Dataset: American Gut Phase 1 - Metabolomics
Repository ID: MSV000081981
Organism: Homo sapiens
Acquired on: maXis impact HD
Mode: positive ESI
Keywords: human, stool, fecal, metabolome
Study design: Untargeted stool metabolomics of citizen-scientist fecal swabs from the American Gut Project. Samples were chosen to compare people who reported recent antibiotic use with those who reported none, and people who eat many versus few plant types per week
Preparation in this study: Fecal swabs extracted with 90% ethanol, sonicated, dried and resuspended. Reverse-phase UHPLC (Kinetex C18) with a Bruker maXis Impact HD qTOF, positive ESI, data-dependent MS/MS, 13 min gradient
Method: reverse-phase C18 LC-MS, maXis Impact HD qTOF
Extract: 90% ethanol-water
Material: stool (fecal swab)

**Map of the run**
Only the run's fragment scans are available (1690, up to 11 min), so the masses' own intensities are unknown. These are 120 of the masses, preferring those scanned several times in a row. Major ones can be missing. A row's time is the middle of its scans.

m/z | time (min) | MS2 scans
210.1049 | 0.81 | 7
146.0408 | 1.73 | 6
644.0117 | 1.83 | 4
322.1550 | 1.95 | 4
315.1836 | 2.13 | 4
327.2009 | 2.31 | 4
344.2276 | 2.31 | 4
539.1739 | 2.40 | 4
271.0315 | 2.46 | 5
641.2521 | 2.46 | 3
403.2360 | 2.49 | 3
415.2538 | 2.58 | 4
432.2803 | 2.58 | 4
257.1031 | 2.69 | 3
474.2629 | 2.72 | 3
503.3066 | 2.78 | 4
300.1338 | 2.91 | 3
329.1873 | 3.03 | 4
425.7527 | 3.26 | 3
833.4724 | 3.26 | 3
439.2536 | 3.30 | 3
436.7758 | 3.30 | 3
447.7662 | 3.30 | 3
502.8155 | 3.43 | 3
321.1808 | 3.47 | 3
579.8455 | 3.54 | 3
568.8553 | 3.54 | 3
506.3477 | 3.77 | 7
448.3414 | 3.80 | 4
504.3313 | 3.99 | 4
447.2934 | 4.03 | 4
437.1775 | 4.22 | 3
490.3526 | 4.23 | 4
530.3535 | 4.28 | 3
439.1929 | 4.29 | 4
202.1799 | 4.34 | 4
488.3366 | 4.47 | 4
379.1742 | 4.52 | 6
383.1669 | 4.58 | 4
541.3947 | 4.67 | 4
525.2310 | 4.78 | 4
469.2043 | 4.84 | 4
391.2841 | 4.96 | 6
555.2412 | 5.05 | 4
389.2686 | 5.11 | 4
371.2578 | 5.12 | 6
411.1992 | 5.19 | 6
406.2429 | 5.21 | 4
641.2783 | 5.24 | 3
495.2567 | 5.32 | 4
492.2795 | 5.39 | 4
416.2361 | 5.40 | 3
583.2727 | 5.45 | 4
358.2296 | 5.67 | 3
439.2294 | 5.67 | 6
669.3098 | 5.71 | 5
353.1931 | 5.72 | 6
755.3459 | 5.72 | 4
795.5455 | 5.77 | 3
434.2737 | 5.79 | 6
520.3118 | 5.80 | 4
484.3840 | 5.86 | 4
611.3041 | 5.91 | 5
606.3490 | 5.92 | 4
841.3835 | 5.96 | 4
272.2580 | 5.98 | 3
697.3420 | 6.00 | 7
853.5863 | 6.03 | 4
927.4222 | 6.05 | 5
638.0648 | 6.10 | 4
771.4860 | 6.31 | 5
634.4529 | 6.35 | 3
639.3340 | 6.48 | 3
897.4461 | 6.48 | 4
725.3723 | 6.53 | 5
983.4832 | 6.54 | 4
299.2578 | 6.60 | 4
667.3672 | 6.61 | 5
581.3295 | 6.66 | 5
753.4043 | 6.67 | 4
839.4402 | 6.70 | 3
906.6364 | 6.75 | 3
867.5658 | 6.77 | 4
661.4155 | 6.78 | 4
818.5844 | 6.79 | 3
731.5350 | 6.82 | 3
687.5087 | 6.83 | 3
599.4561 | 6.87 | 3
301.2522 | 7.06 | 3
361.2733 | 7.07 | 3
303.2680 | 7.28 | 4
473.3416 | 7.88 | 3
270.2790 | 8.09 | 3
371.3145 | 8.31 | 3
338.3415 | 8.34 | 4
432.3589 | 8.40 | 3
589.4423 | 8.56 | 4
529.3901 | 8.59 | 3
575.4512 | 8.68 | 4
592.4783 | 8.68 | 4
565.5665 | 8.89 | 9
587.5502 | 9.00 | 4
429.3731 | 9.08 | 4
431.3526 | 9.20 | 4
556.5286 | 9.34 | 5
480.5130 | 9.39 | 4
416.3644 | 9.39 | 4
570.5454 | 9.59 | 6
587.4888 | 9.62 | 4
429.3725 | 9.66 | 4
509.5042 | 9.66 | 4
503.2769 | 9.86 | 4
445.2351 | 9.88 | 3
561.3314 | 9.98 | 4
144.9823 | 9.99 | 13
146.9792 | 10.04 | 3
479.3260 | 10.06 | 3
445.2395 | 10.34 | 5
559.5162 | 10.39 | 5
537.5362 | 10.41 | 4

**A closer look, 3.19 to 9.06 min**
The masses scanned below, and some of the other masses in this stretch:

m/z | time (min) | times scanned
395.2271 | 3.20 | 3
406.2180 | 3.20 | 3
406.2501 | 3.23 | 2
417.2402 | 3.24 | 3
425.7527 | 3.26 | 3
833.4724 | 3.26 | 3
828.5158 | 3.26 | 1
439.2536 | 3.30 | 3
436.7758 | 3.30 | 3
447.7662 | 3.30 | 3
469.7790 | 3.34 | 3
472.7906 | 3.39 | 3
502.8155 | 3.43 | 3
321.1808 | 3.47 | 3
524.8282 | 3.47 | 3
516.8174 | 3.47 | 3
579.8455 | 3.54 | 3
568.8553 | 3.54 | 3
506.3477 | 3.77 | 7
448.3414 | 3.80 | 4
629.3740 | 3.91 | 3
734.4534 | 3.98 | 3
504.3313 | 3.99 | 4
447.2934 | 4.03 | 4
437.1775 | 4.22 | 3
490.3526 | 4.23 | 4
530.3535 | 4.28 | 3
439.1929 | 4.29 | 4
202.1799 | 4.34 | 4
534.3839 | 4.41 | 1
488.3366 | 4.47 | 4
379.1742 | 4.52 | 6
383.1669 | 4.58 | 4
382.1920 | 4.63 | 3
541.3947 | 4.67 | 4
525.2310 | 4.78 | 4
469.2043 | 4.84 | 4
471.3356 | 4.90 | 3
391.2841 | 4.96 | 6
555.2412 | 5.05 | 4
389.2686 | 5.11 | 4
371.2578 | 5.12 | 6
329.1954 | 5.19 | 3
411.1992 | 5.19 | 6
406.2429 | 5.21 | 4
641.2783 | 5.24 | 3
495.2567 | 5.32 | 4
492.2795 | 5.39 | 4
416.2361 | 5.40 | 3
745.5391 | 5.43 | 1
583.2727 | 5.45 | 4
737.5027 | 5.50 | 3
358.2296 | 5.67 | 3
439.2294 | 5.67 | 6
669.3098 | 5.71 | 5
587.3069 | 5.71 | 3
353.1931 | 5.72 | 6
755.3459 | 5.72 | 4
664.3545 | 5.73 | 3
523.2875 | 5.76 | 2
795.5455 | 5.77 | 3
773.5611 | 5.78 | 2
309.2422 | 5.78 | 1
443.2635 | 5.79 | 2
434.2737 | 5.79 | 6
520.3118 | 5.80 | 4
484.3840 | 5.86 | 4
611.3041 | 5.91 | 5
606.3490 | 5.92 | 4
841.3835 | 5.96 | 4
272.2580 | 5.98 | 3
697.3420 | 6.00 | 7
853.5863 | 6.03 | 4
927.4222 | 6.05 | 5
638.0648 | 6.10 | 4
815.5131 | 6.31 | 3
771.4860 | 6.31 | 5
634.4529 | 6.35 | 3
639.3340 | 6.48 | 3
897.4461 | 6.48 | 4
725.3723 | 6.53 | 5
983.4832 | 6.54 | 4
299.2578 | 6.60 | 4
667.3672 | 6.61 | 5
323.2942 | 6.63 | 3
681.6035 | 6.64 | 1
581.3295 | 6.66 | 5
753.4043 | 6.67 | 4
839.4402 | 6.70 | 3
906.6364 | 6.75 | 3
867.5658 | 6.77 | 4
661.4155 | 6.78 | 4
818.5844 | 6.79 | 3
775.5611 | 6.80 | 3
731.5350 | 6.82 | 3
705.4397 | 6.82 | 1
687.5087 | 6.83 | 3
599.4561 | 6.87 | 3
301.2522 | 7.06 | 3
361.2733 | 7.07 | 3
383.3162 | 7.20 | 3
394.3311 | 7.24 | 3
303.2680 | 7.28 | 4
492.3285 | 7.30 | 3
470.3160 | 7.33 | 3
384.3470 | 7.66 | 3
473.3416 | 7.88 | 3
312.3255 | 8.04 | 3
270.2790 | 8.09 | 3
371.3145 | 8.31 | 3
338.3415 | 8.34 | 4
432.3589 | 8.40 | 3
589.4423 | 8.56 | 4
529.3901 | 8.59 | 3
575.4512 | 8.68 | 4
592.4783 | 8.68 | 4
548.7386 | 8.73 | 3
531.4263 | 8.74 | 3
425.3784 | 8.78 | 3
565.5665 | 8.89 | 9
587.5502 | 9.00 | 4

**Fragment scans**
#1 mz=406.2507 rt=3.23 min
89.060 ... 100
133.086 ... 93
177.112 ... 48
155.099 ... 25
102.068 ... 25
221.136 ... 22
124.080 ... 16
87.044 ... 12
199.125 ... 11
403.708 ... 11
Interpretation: Small ions: 133.086 C6H13O3+, 89.060 C4H9O2+, 87.044 C4H7O2+. Formula: undetermined. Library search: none.

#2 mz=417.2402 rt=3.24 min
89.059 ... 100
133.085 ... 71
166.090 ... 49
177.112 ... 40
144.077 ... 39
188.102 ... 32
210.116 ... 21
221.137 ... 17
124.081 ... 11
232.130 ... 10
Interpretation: Small ions: 89.059 C4H9O2+. Formula: undetermined. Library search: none.

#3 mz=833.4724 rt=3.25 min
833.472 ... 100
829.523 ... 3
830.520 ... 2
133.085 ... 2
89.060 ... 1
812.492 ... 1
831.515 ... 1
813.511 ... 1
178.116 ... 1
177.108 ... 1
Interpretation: Ion formula probably C36H74NaO19+. This ion alone may not settle the call.

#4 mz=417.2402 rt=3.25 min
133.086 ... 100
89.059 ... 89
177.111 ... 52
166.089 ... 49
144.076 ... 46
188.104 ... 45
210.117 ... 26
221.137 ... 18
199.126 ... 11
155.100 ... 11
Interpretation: Small ions: 89.059 C4H9O2+. Formula: undetermined. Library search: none.

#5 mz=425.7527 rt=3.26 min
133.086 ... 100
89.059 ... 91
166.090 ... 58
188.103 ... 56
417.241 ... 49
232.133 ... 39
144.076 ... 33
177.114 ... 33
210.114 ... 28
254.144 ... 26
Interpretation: Small ions: 89.059 C4H9O2+. Formula: undetermined. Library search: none.

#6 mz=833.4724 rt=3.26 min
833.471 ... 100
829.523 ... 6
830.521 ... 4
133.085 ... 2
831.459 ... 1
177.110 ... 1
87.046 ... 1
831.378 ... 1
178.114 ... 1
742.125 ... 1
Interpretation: Formula: undetermined. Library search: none.

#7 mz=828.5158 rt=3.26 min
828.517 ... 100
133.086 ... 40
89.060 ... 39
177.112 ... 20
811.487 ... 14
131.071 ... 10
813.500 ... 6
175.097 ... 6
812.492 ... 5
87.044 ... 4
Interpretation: Tentatively OCCOCCOCCOCCOCCOCCOCCOCCOCCOCCOCCOCCOCCOCCOCCOCCOCCOCCO (C36H74O19, [M+NH4]+). Class: Organooxygen compounds.
Peaks:
- 87.044 C4H7O2+
- 89.060 C4H9O2+
- 133.086 C6H13O3+
- 175.097 C8H15O4+
- 811.487 C36H75O19+ loss of NH3
- 828.517 C36H78NO19+ (precursor)
Structure candidates for C36H74O19 [M+NH4]+, most likely first:
- OCCOCCOCCOCCOCCOCCOCCOCCOCCOCCOCCOCCOCCOCCOCCOCCOCCOCCO 0.61
- not listed 0.39

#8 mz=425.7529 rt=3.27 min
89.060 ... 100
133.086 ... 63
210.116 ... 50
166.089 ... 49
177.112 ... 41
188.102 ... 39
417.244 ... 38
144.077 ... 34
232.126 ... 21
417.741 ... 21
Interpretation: Small ions: 133.086 C6H13O3+, 89.060 C4H9O2+. Formula: undetermined. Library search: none.

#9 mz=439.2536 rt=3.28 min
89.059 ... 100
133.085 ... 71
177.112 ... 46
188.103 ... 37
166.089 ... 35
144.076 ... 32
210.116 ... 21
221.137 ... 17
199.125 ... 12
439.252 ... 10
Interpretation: Ion formula probably C20H39O10+. This ion alone may not settle the call.
Peaks:
- 89.059 C4H9O2+
- 133.085 C6H13O3+
- 221.137 C10H21O5+
- 439.252 C20H39O10+ (precursor)

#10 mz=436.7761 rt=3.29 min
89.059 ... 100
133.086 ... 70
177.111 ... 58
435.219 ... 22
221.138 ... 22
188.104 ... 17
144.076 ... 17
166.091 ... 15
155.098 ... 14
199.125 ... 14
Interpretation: Small ions: 144.076 C5H10N3O2+, 89.059 C4H9O2+. Formula: undetermined. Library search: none.

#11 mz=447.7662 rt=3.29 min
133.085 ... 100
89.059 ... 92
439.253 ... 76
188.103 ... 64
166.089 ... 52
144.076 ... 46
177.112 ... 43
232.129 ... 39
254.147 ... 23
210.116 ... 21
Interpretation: Small ions: 144.076 C5H10N3O2+, 89.059 C4H9O2+. Formula: undetermined. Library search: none.

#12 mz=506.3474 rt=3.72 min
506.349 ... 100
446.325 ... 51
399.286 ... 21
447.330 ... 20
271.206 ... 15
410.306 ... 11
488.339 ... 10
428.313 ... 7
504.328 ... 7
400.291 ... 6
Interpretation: The ion is C29H48NO6+.
Peaks:
- 271.206 C19H27O+
- 410.306 C27H40NO2+
- 428.313 C27H42NO3+ loss of C2H6O3
- 446.325 C27H44NO4+ loss of C2H4O2
- 488.339 C29H46NO5+ loss of H2O
- 506.349 C29H48NO6+ (precursor)

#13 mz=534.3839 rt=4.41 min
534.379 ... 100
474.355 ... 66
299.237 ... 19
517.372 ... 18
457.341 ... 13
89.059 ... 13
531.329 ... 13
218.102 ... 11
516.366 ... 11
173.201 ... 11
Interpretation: Small ions: 173.201 C10H25N2+, 89.059 C4H9O2+. Formula: undetermined. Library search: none.

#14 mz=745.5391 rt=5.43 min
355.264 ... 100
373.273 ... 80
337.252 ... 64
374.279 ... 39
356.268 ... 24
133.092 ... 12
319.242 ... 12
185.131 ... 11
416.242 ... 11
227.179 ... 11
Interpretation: Ion formula probably C48H73O6+.
Peaks:
- 185.131 C14H17+
- 227.179 C17H23+
- 319.242 C24H31+
- 337.252 C24H33O+
- 355.264 C24H35O2+
- 373.273 C24H37O3+

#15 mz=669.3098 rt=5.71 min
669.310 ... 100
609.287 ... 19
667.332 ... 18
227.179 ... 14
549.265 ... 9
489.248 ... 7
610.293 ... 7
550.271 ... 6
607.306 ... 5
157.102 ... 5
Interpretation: Ion formula probably C31H50NaO14+.
Peaks:
- 157.102 C12H13+
- 227.179 C17H23+
- 489.248 C25H38NaO8+
- 549.265 C27H42NaO10+
- 550.271 C27H43NaO10+•
- 607.306 C30H48NaO11+ loss of CH2O3
- 609.287 C29H46NaO12+ loss of C2H4O2
- 669.310 C31H50NaO14+ (precursor)

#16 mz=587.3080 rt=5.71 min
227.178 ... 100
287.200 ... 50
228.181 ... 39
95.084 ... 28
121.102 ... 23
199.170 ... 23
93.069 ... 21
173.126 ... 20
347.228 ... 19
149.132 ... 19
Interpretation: Ion formula probably C29H47O12+. This scan alone may not settle the call.

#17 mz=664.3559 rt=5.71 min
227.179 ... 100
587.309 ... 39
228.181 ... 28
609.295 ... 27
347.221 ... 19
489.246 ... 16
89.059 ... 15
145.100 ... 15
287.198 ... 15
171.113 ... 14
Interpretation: Ion formula probably C31H54NO14+. This ion alone may not settle the call.
Peaks:
- 89.059 C4H9O2+
- 227.179 C17H23+
- 287.198 C19H27O2+
- 347.221 C21H31O4+
- 609.295 C27H47NO14+•

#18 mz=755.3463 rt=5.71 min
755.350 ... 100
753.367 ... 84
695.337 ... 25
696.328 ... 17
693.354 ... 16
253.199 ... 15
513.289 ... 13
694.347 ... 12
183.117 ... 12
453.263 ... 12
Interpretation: Ion formula probably C35H56NaO16+. This ion alone may not settle the call.

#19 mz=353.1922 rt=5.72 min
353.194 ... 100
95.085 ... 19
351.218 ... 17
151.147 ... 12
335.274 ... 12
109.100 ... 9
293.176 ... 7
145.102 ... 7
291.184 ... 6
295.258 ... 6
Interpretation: Ion formula probably C17H30NaO6+. This scan alone may not settle the call.

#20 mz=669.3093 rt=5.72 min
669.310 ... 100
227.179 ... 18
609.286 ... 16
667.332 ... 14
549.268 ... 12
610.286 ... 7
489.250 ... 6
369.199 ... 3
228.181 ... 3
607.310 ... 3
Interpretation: Ion formula probably C31H50NaO14+. This scan alone may not settle the call.
Peaks:
- 227.179 C17H23+
- 607.310 C30H48NaO11+ loss of CH2O3
- 609.286 C29H46NaO12+ loss of C2H4O2
- 669.310 C31H50NaO14+ (precursor)

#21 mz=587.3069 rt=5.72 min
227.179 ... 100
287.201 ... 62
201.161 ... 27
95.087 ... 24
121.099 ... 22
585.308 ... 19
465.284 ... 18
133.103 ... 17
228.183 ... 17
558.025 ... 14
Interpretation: Ion formula probably C29H47O12+. This scan alone may not settle the call.

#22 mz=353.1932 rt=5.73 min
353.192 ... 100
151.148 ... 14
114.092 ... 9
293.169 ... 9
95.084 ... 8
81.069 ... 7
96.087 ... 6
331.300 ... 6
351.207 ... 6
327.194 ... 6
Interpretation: Ion formula probably C17H30NaO6+.

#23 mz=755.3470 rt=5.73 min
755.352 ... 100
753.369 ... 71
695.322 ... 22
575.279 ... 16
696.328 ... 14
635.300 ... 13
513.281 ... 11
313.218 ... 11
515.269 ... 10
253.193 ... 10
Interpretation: Mass differences fit C2H4O2 to 695.322. Formula: undetermined. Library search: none.

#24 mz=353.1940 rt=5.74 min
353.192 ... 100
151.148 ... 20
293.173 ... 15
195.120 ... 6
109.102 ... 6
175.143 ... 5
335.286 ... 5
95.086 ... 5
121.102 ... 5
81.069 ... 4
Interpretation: Ion formula probably C17H30NaO6+.

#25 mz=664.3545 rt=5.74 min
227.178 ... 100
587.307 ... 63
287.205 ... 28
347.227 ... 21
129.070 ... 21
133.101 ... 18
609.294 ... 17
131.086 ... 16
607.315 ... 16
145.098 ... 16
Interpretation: Ion formula probably C31H54NO14+. This ion alone may not settle the call.
Peaks:
- 129.070 C10H9+
- 131.086 C10H11+
- 133.101 C10H13+
- 227.178 C17H23+
- 587.307 C29H47O12+ loss of C2H7NO2
- 609.294 C27H47NO14+•

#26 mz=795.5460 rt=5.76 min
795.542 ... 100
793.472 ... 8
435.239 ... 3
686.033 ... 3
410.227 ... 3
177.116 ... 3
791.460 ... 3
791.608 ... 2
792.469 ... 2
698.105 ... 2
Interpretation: Ion formula probably C39H80NaO14+. This ion alone may not settle the call.

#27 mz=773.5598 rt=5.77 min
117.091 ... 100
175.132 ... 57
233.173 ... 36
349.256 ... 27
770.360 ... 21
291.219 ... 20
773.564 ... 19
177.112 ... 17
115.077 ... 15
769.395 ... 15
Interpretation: Tentatively CC(O)COC(C)COC(C)COC(C)COC(C)COC(C)COC(C)COC(C)COC(C)COC(C)COC(C)COC(C)COC(C)CO (C39H80O14, [M+H]+). This scan alone may not settle the call.
Peaks:
- 117.091 C6H13O2+
- 175.132 C9H19O3+
- 233.173 C12H25O4+
- 349.256 C18H37O6+
- 773.564 C39H81O14+ (precursor)
Structure candidates for C39H80O14 [M+H]+, most likely first:
- CC(O)COC(C)COC(C)COC(C)COC(C)COC(C)COC(C)COC(C)COC(C)COC(C)COC(C)COC(C)COC(C)CO 0.66
- not listed 0.34

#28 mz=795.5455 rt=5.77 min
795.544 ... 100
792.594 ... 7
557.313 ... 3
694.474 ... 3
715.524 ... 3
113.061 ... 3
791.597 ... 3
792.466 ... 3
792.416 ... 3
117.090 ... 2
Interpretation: Elutes with scan 27, and together they fit one molecule, C39H80O14, as [M+H]+ there and [M+Na]+ here. So this ion is probably C39H80NaO14+.

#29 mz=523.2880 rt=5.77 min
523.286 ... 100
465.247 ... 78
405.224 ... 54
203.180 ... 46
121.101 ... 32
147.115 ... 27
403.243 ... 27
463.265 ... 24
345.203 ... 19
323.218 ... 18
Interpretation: Ion formula probably C26H44NaO9+. This scan alone may not settle the call.
Peaks:
- 121.101 C9H13+
- 323.218 C17H32NaO4+
- 345.203 C19H30NaO4+
- 403.243 C22H36NaO5+
- 463.265 C24H40NaO7+ loss of C2H4O2
- 523.286 C26H44NaO9+ (precursor)

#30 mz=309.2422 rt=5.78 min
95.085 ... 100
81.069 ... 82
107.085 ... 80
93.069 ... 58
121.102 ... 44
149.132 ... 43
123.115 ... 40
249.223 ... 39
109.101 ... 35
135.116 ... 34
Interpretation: The ion is C19H33O3+.
Peaks:
- 81.069 C6H9+
- 93.069 C7H9+
- 95.085 C7H11+
- 107.085 C8H11+
- 109.101 C8H13+
- 135.116 C10H15+
- 149.132 C11H17+

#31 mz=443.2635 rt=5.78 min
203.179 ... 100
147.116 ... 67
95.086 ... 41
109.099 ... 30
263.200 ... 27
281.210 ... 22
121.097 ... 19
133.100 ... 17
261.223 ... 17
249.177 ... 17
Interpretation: Ion formula probably C23H39O8+.
Peaks:
- 95.086 C7H11+
- 133.100 C10H13+
- 147.116 C11H15+
- 203.179 C15H23+
- 263.200 C17H27O2+
- 281.210 C17H29O3+
Structure candidates for C23H38O8 [M+H]+, most likely first:
- Cochliobolin E, CC(=O)OCC1C2C(COC3OC(CO)C(O)C(O)C3O)=C(C)C1(C)CCC2C(C)C 0.15
- CC(=O)OCC1OC(OC2C(C(C)C)CCC(C)=CCCC3(C)OC23)C(O)C(O)C1O 0.05
- not listed 0.80

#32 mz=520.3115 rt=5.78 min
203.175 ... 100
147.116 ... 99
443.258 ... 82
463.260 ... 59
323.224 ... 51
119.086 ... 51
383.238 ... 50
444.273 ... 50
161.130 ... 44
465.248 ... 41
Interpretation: The ion is C25H46NO10+. This scan alone may not settle the call. Some main peaks are unassigned, so the spectrum may be mixed.

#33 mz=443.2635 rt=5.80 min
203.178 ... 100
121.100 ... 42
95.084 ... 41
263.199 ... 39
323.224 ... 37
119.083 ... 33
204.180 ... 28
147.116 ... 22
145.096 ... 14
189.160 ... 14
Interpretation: The ion is C23H39O8+.
Peaks:
- 95.084 C7H11+
- 121.100 C9H13+
- 147.116 C11H15+
- 203.178 C15H23+
- 263.199 C17H27O2+
Structure candidates for C23H38O8 [M+H]+, most likely first:
- Cochliobolin E, CC(=O)OCC1C2C(COC3OC(CO)C(O)C(O)C3O)=C(C)C1(C)CCC2C(C)C 0.14
- not listed 0.86

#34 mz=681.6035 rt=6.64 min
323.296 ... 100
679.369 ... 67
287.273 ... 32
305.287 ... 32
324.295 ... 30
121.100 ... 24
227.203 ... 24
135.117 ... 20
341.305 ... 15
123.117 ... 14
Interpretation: Ion formula probably C42H81O6+.

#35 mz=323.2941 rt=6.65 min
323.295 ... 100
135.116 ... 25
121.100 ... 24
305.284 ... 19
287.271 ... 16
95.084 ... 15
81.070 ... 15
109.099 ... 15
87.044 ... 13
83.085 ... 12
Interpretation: The ion is C21H39O2+.
Peaks:
- 81.070 C6H9+
- 83.085 C6H11+
- 87.044 C4H7O2+
- 121.100 C9H13+
- 135.116 C10H15+
- 287.271 C21H35+ loss of 2 H2O
- 305.284 C21H37O+ loss of H2O
- 323.295 C21H39O2+ (precursor)

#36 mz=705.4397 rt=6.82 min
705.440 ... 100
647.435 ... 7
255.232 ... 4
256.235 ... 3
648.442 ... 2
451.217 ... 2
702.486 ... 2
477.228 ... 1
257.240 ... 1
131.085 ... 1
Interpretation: C34H66NaO13+; most likely C34H66O13 as [M+Na]+. No structure assigned.
Peaks:
- 131.085 C10H11+
- 255.232 C16H31O2+
- 477.228 C20H38NaO11+
- 705.440 C34H66NaO13+ (precursor)
Structure candidates for C34H66O13 [M+Na]+, most likely first:
- CCCCCCCCCCCCCC(=O)OCCOCCOCCOCCOCCOCCOCCOCCOCCOCC(=O)O (in silico) 0.22
- not listed 0.78

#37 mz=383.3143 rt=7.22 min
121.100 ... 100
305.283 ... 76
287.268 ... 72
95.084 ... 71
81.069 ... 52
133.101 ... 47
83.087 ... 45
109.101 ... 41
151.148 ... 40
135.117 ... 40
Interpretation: C23H43O4+; most likely C23H42O4 as [M+H]+. No structure assigned.
Peaks:
- 81.069 C6H9+
- 109.101 C8H13+
- 121.100 C9H13+
- 133.101 C10H13+
- 135.117 C10H15+
- 151.148 C11H19+
- 305.283 C21H37O+ loss of C2H6O3
Structure candidates for C23H42O4 [M+H]+, most likely first:
- 2,4-dihydroxyhenicosa-12,15-dienyl acetate, CCCCCC=CCC=CCCCCCCCC(O)CC(O)COC(C)=O 0.37
- not listed 0.63

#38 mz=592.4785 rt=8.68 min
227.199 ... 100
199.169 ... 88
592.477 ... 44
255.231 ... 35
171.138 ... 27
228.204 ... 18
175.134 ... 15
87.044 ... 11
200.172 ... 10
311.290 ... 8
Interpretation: Ion formula probably C32H66NO8+. This ion alone may not settle the call.
Peaks:
- 87.044 C4H7O2+
- 171.138 C10H19O2+
- 175.134 C12H17N+•
- 199.169 C12H23O2+
- 227.199 C14H27O2+
- 255.231 C16H31O2+
- 592.477 C32H66NO8+ (precursor)

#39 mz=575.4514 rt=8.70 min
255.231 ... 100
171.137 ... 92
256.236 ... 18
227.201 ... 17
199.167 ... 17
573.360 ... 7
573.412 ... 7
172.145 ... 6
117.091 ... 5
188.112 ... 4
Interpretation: Ion formula probably C32H63O8+.
Peaks:
- 117.091 C6H13O2+
- 171.137 C10H19O2+
- 227.201 C14H27O2+
- 255.231 C16H31O2+
Structure candidates for C32H62O8 [M+H]+, most likely first:
- CCCCCCCCCCCCCC(=O)OCCOCCOCCOCCOCCOC(=O)CCCCCCC (in silico) 0.16
- not listed 0.84

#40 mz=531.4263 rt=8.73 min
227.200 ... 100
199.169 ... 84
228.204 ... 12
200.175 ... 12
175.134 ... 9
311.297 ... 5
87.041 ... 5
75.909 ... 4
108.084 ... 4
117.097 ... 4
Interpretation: Ion formula probably C30H59O7+. This scan alone may not settle the call.
Peaks:
- 199.169 C12H23O2+
- 227.200 C14H27O2+

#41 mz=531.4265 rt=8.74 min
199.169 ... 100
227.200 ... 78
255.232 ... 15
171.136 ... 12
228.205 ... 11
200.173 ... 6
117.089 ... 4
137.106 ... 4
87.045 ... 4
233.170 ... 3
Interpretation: Ion formula probably C30H59O7+.
Peaks:
- 199.169 C12H23O2+
- 227.200 C14H27O2+
- 255.232 C16H31O2+
Structure candidates for C30H58O7 [M+H]+, most likely first:
- CCCCCCCCCCCC(=O)OCCOCCOCCOCCOC(=O)CCCCCCCCC 0.48
- not listed 0.52

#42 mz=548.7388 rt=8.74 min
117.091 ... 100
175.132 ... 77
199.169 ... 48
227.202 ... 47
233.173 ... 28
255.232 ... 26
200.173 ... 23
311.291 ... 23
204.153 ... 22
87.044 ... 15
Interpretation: Small ions: 87.044 C4H7O2+. Formula: undetermined. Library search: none.

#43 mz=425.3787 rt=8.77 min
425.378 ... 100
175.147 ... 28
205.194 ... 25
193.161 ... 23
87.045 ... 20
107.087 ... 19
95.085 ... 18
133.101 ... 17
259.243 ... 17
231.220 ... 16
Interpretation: Ion formula probably C30H49O+.

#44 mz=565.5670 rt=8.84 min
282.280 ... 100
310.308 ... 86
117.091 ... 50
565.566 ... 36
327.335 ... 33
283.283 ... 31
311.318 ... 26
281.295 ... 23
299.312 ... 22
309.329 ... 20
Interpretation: Ion formula probably C36H73N2O2+.
Peaks:
- 117.091 C6H13O2+
- 281.295 C18H37N2+
- 282.280 C18H36NO+
- 310.308 C20H40NO+
- 327.335 C20H43N2O+
- 565.566 C36H73N2O2+ (precursor)
Structure candidates for C36H72N2O2 [M+H]+, most likely first:
- N-[2-(hexadecanoylamino)ethyl]octadecanamide, CCCCCCCCCCCCCCCCCC(=O)NCCNC(=O)CCCCCCCCCCCCCCC 0.30
- N-[4-(hexadecanoylamino)butyl]hexadecanamide, CCCCCCCCCCCCCCCC(=O)NCCCCNC(=O)CCCCCCCCCCCCCCC 0.14
- not listed 0.56

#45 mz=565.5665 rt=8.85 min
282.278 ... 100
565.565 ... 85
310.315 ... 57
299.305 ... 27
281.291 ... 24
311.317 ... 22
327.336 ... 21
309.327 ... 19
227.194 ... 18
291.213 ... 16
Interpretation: Ion formula probably C36H73N2O2+.
Peaks:
- 282.278 C18H36NO+
- 299.305 C18H39N2O+
- 309.327 C20H41N2+
- 327.336 C20H43N2O+
- 565.565 C36H73N2O2+ (precursor)
Structure candidates for C36H72N2O2 [M+H]+, most likely first:
- N-[2-(hexadecanoylamino)ethyl]octadecanamide, CCCCCCCCCCCCCCCCCC(=O)NCCNC(=O)CCCCCCCCCCCCCCC 0.36
- N-[4-(hexadecanoylamino)butyl]hexadecanamide, CCCCCCCCCCCCCCCC(=O)NCCCCNC(=O)CCCCCCCCCCCCCCC 0.10
- not listed 0.54

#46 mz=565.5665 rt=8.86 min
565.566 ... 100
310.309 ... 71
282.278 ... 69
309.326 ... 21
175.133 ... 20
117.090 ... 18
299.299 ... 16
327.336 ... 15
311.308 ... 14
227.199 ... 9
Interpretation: C36H73N2O2+; most likely C36H72N2O2 as [M+H]+. No structure assigned.
Peaks:
- 117.090 C6H13O2+
- 227.199 C14H27O2+
- 282.278 C18H36NO+
- 309.326 C20H41N2+
- 310.309 C20H40NO+
- 327.336 C20H43N2O+
- 565.566 C36H73N2O2+ (precursor)
Structure candidates for C36H72N2O2 [M+H]+, most likely first:
- N-[2-(hexadecanoylamino)ethyl]octadecanamide, CCCCCCCCCCCCCCCCCC(=O)NCCNC(=O)CCCCCCCCCCCCCCC 0.29
- N-[4-(hexadecanoylamino)butyl]hexadecanamide, CCCCCCCCCCCCCCCC(=O)NCCCCNC(=O)CCCCCCCCCCCCCCC 0.14
- not listed 0.57

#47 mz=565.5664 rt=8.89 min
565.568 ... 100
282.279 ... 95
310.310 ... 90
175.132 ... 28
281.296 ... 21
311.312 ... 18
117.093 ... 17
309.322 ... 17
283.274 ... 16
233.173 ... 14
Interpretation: Ion formula probably C36H73N2O2+.
Peaks:
- 281.296 C18H37N2+
- 282.279 C18H36NO+
- 283.274 C17H35N2O+
- 310.310 C20H40NO+
- 565.568 C36H73N2O2+ (precursor)
Structure candidates for C36H72N2O2 [M+H]+, most likely first:
- N-[2-(hexadecanoylamino)ethyl]octadecanamide, CCCCCCCCCCCCCCCCCC(=O)NCCNC(=O)CCCCCCCCCCCCCCC 0.20
- N-[4-(hexadecanoylamino)butyl]hexadecanamide, CCCCCCCCCCCCCCCC(=O)NCCCCNC(=O)CCCCCCCCCCCCCCC 0.09
- not listed 0.71

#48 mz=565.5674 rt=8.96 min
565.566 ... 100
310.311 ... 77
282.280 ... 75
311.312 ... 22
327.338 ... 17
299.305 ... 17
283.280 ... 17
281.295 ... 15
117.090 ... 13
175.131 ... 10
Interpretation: Likely N-[2-(hexadecanoylamino)ethyl]octadecanamide, CCCCCCCCCCCCCCCCCC(=O)NCCNC(=O)CCCCCCCCCCCCCCC or a close isomer (C36H72N2O2, [M+H]+).
Peaks:
- 117.090 C6H13O2+
- 281.295 C18H37N2+
- 282.280 C18H36NO+
- 299.305 C18H39N2O+
- 310.311 C20H40NO+
- 327.338 C20H43N2O+
- 565.566 C36H73N2O2+ (precursor)

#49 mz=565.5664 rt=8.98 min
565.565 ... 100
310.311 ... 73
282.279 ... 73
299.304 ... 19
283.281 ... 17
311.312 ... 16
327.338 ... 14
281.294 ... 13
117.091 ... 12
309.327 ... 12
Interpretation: Likely N-[2-(hexadecanoylamino)ethyl]octadecanamide, CCCCCCCCCCCCCCCCCC(=O)NCCNC(=O)CCCCCCCCCCCCCCC or a close isomer (C36H72N2O2, [M+H]+).
Peaks:
- 117.091 C6H13O2+
- 281.294 C18H37N2+
- 282.279 C18H36NO+
- 299.304 C18H39N2O+
- 309.327 C20H41N2+
- 310.311 C20H40NO+
- 327.338 C20H43N2O+
- 565.565 C36H73N2O2+ (precursor)

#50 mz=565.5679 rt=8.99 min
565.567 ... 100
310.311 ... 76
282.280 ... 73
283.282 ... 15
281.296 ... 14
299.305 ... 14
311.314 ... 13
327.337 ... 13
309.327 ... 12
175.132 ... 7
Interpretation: Likely N-[2-(hexadecanoylamino)ethyl]octadecanamide, CCCCCCCCCCCCCCCCCC(=O)NCCNC(=O)CCCCCCCCCCCCCCC or a close isomer (C36H72N2O2, [M+H]+).
Peaks:
- 281.296 C18H37N2+
- 282.280 C18H36NO+
- 299.305 C18H39N2O+
- 309.327 C20H41N2+
- 310.311 C20H40NO+
- 327.337 C20H43N2O+
- 565.567 C36H73N2O2+ (precursor)

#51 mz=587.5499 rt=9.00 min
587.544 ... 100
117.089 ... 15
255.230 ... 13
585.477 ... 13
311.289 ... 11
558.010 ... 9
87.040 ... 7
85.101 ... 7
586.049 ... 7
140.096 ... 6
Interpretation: Ion formula probably C36H72N2NaO2+. This ion alone may not settle the call.

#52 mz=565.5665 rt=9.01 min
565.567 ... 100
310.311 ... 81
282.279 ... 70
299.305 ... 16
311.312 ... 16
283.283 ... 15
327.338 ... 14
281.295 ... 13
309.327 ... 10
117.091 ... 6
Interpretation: Likely N-[2-(hexadecanoylamino)ethyl]octadecanamide, CCCCCCCCCCCCCCCCCC(=O)NCCNC(=O)CCCCCCCCCCCCCCC or a close isomer (C36H72N2O2, [M+H]+).
Peaks:
- 117.091 C6H13O2+
- 281.295 C18H37N2+
- 282.279 C18H36NO+
- 299.305 C18H39N2O+
- 309.327 C20H41N2+
- 310.311 C20H40NO+
- 565.567 C36H73N2O2+ (precursor)

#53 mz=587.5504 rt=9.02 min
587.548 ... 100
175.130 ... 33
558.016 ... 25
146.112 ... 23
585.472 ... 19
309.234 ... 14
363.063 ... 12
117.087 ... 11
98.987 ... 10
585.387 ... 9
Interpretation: Ion formula probably C36H72N2NaO2+. This ion alone may not settle the call.

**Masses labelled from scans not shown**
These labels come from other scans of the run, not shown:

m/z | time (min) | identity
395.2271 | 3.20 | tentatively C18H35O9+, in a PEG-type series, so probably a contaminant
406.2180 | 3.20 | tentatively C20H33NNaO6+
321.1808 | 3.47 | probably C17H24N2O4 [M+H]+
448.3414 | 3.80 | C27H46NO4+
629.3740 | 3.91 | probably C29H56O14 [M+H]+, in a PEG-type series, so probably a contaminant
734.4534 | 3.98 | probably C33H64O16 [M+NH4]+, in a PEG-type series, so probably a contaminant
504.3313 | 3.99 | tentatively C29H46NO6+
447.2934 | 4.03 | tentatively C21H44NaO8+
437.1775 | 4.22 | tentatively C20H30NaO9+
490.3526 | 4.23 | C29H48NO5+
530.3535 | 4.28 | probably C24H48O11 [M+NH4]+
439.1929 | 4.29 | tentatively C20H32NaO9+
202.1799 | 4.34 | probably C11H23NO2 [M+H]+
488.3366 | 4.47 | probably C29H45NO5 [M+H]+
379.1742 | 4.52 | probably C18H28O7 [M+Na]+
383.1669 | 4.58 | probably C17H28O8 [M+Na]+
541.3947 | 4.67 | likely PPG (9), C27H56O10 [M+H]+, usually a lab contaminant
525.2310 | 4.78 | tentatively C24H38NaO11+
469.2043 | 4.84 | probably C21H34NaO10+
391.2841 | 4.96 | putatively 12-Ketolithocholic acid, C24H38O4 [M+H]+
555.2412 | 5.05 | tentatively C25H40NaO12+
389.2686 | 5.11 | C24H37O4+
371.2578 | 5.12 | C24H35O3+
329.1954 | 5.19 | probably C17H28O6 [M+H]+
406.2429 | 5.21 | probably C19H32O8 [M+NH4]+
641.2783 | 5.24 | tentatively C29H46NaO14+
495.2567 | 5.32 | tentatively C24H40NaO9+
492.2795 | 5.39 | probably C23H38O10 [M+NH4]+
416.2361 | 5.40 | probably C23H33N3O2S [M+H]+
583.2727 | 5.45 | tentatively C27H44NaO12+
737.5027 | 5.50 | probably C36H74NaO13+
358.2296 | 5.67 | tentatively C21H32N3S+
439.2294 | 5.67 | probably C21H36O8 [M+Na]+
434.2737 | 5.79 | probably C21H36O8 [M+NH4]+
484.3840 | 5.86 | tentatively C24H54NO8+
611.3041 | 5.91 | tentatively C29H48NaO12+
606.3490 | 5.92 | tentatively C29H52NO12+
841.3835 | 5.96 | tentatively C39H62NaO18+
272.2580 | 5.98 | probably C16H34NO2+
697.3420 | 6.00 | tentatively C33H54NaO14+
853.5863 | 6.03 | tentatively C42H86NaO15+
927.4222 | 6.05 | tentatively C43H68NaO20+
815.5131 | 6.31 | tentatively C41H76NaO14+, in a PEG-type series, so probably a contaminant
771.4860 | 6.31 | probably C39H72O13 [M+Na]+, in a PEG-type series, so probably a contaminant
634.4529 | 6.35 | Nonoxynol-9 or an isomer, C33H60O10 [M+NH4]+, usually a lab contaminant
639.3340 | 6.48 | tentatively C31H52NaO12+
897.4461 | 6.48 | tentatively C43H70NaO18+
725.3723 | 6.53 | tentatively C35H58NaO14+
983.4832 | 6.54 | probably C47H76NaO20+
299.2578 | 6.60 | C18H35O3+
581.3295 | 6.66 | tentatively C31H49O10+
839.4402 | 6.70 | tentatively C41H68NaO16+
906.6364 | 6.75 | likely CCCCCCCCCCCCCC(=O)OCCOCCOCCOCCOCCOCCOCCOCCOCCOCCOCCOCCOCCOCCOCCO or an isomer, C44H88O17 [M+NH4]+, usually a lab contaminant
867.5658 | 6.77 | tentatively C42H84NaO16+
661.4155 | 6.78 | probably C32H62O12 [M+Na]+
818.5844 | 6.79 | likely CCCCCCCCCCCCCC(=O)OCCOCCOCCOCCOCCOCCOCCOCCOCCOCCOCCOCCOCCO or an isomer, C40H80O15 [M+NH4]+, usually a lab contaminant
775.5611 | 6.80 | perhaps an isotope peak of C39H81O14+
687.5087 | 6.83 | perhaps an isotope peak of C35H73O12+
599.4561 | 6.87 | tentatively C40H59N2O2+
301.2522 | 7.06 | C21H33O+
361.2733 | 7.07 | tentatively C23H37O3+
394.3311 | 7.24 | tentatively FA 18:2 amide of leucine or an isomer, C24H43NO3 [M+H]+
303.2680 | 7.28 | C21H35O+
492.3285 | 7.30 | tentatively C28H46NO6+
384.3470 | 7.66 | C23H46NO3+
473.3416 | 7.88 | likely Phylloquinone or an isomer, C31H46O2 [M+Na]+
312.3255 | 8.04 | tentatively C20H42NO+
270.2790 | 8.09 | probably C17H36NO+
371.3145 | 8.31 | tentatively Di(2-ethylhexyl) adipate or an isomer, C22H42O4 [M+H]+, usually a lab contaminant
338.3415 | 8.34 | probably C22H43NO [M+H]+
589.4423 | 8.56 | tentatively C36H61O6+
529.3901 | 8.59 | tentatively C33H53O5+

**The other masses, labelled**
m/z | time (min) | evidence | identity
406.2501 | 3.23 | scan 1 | unknown
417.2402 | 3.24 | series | likely an ethoxylated polymer, one of a series 44.026 Da apart in neutral mass
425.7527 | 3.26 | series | likely an ethoxylated polymer, one of a series 44.026 Da apart in neutral mass
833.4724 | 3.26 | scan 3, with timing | probably [M+Na]+ of the molecule that gives 828.5158 (C36H74O19), usually a lab contaminant
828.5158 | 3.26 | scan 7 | tentatively OCCOCCOCCOCCOCCOCCOCCOCCOCCOCCOCCOCCOCCOCCOCCOCCOCCOCCO, C36H74O19 [M+NH4]+, usually a lab contaminant
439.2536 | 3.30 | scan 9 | tentatively C20H39O10+, in a PEG-type series, so probably a contaminant
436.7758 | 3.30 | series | likely an ethoxylated polymer, one of a series 44.026 Da apart in neutral mass
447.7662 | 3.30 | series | likely an ethoxylated polymer, one of a series 44.026 Da apart in neutral mass
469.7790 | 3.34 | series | likely an ethoxylated polymer, one of a series 44.026 Da apart in neutral mass
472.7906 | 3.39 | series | likely an ethoxylated polymer, one of a series 44.026 Da apart in neutral mass
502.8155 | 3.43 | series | likely an ethoxylated polymer, one of a series 44.026 Da apart in neutral mass
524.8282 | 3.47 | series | likely an ethoxylated polymer, one of a series 44.026 Da apart in neutral mass
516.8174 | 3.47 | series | likely an ethoxylated polymer, one of a series 44.026 Da apart in neutral mass
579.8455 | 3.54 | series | likely an ethoxylated polymer, one of a series 44.026 Da apart in neutral mass
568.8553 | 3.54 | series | likely an ethoxylated polymer, one of a series 44.026 Da apart in neutral mass
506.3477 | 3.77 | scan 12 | C29H48NO6+
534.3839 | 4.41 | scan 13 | unknown
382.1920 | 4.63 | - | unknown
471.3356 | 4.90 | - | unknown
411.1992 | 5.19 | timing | probably [M+Na]+ of the molecule that gives 406.2429 (C19H32O8)
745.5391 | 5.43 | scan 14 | tentatively C48H73O6+
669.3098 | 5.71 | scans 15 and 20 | tentatively C31H50NaO14+
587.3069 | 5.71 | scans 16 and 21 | tentatively C29H47O12+
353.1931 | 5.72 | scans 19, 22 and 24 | tentatively C17H30NaO6+
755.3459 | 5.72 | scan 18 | tentatively C35H56NaO16+
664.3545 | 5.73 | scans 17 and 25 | tentatively C31H54NO14+
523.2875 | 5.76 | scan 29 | tentatively C26H44NaO9+
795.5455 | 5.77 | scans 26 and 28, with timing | probably [M+Na]+ of the molecule that gives 773.5611 (C39H80O14), usually a lab contaminant
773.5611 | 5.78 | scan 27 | tentatively CC(O)COC(C)COC(C)COC(C)COC(C)COC(C)COC(C)COC(C)COC(C)COC(C)COC(C)COC(C)COC(C)CO, C39H80O14 [M+H]+, usually a lab contaminant
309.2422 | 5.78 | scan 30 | C19H33O3+
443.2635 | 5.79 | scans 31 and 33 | tentatively C23H39O8+
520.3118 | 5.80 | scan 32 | probably C25H46NO10+ (the spectrum may be mixed)
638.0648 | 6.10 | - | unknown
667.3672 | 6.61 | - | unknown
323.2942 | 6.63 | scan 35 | C21H39O2+
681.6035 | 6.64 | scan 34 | tentatively C42H81O6+
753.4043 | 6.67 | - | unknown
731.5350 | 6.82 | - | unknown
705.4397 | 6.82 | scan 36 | probably C34H66O13 [M+Na]+
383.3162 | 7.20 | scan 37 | probably C23H42O4 [M+H]+
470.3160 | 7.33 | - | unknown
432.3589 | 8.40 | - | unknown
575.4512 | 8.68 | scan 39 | tentatively C32H63O8+
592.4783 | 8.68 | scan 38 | tentatively C32H66NO8+
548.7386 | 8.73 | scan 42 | unknown
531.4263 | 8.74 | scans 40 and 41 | tentatively C30H59O7+
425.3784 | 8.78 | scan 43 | tentatively C30H49O+
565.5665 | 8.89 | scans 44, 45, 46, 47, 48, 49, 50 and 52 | likely N-[2-(hexadecanoylamino)ethyl]octadecanamide or an isomer, C36H72N2O2 [M+H]+, usually a lab contaminant
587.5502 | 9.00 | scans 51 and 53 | tentatively C36H72N2NaO2+

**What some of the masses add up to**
- At 3.26 min, 2 masses probably come from one molecule, tentatively OCCOCCOCCOCCOCCOCCOCCOCCOCCOCCOCCOCCOCCOCCOCCOCCOCCOCCO (C36H74O19), usually a lab contaminant: 828.5158 [M+NH4]+ and 833.4724 [M+Na]+.
- At 5.21 min, 2 masses probably come from one molecule, C19H32O8: 406.2429 [M+NH4]+ and 411.1992 [M+Na]+.
- At 5.78 min, 2 masses probably come from one molecule, tentatively CC(O)COC(C)COC(C)COC(C)COC(C)COC(C)COC(C)COC(C)COC(C)COC(C)COC(C)COC(C)COC(C)CO (C39H80O14), usually a lab contaminant: 773.5611 [M+H]+ and 795.5455 [M+Na]+.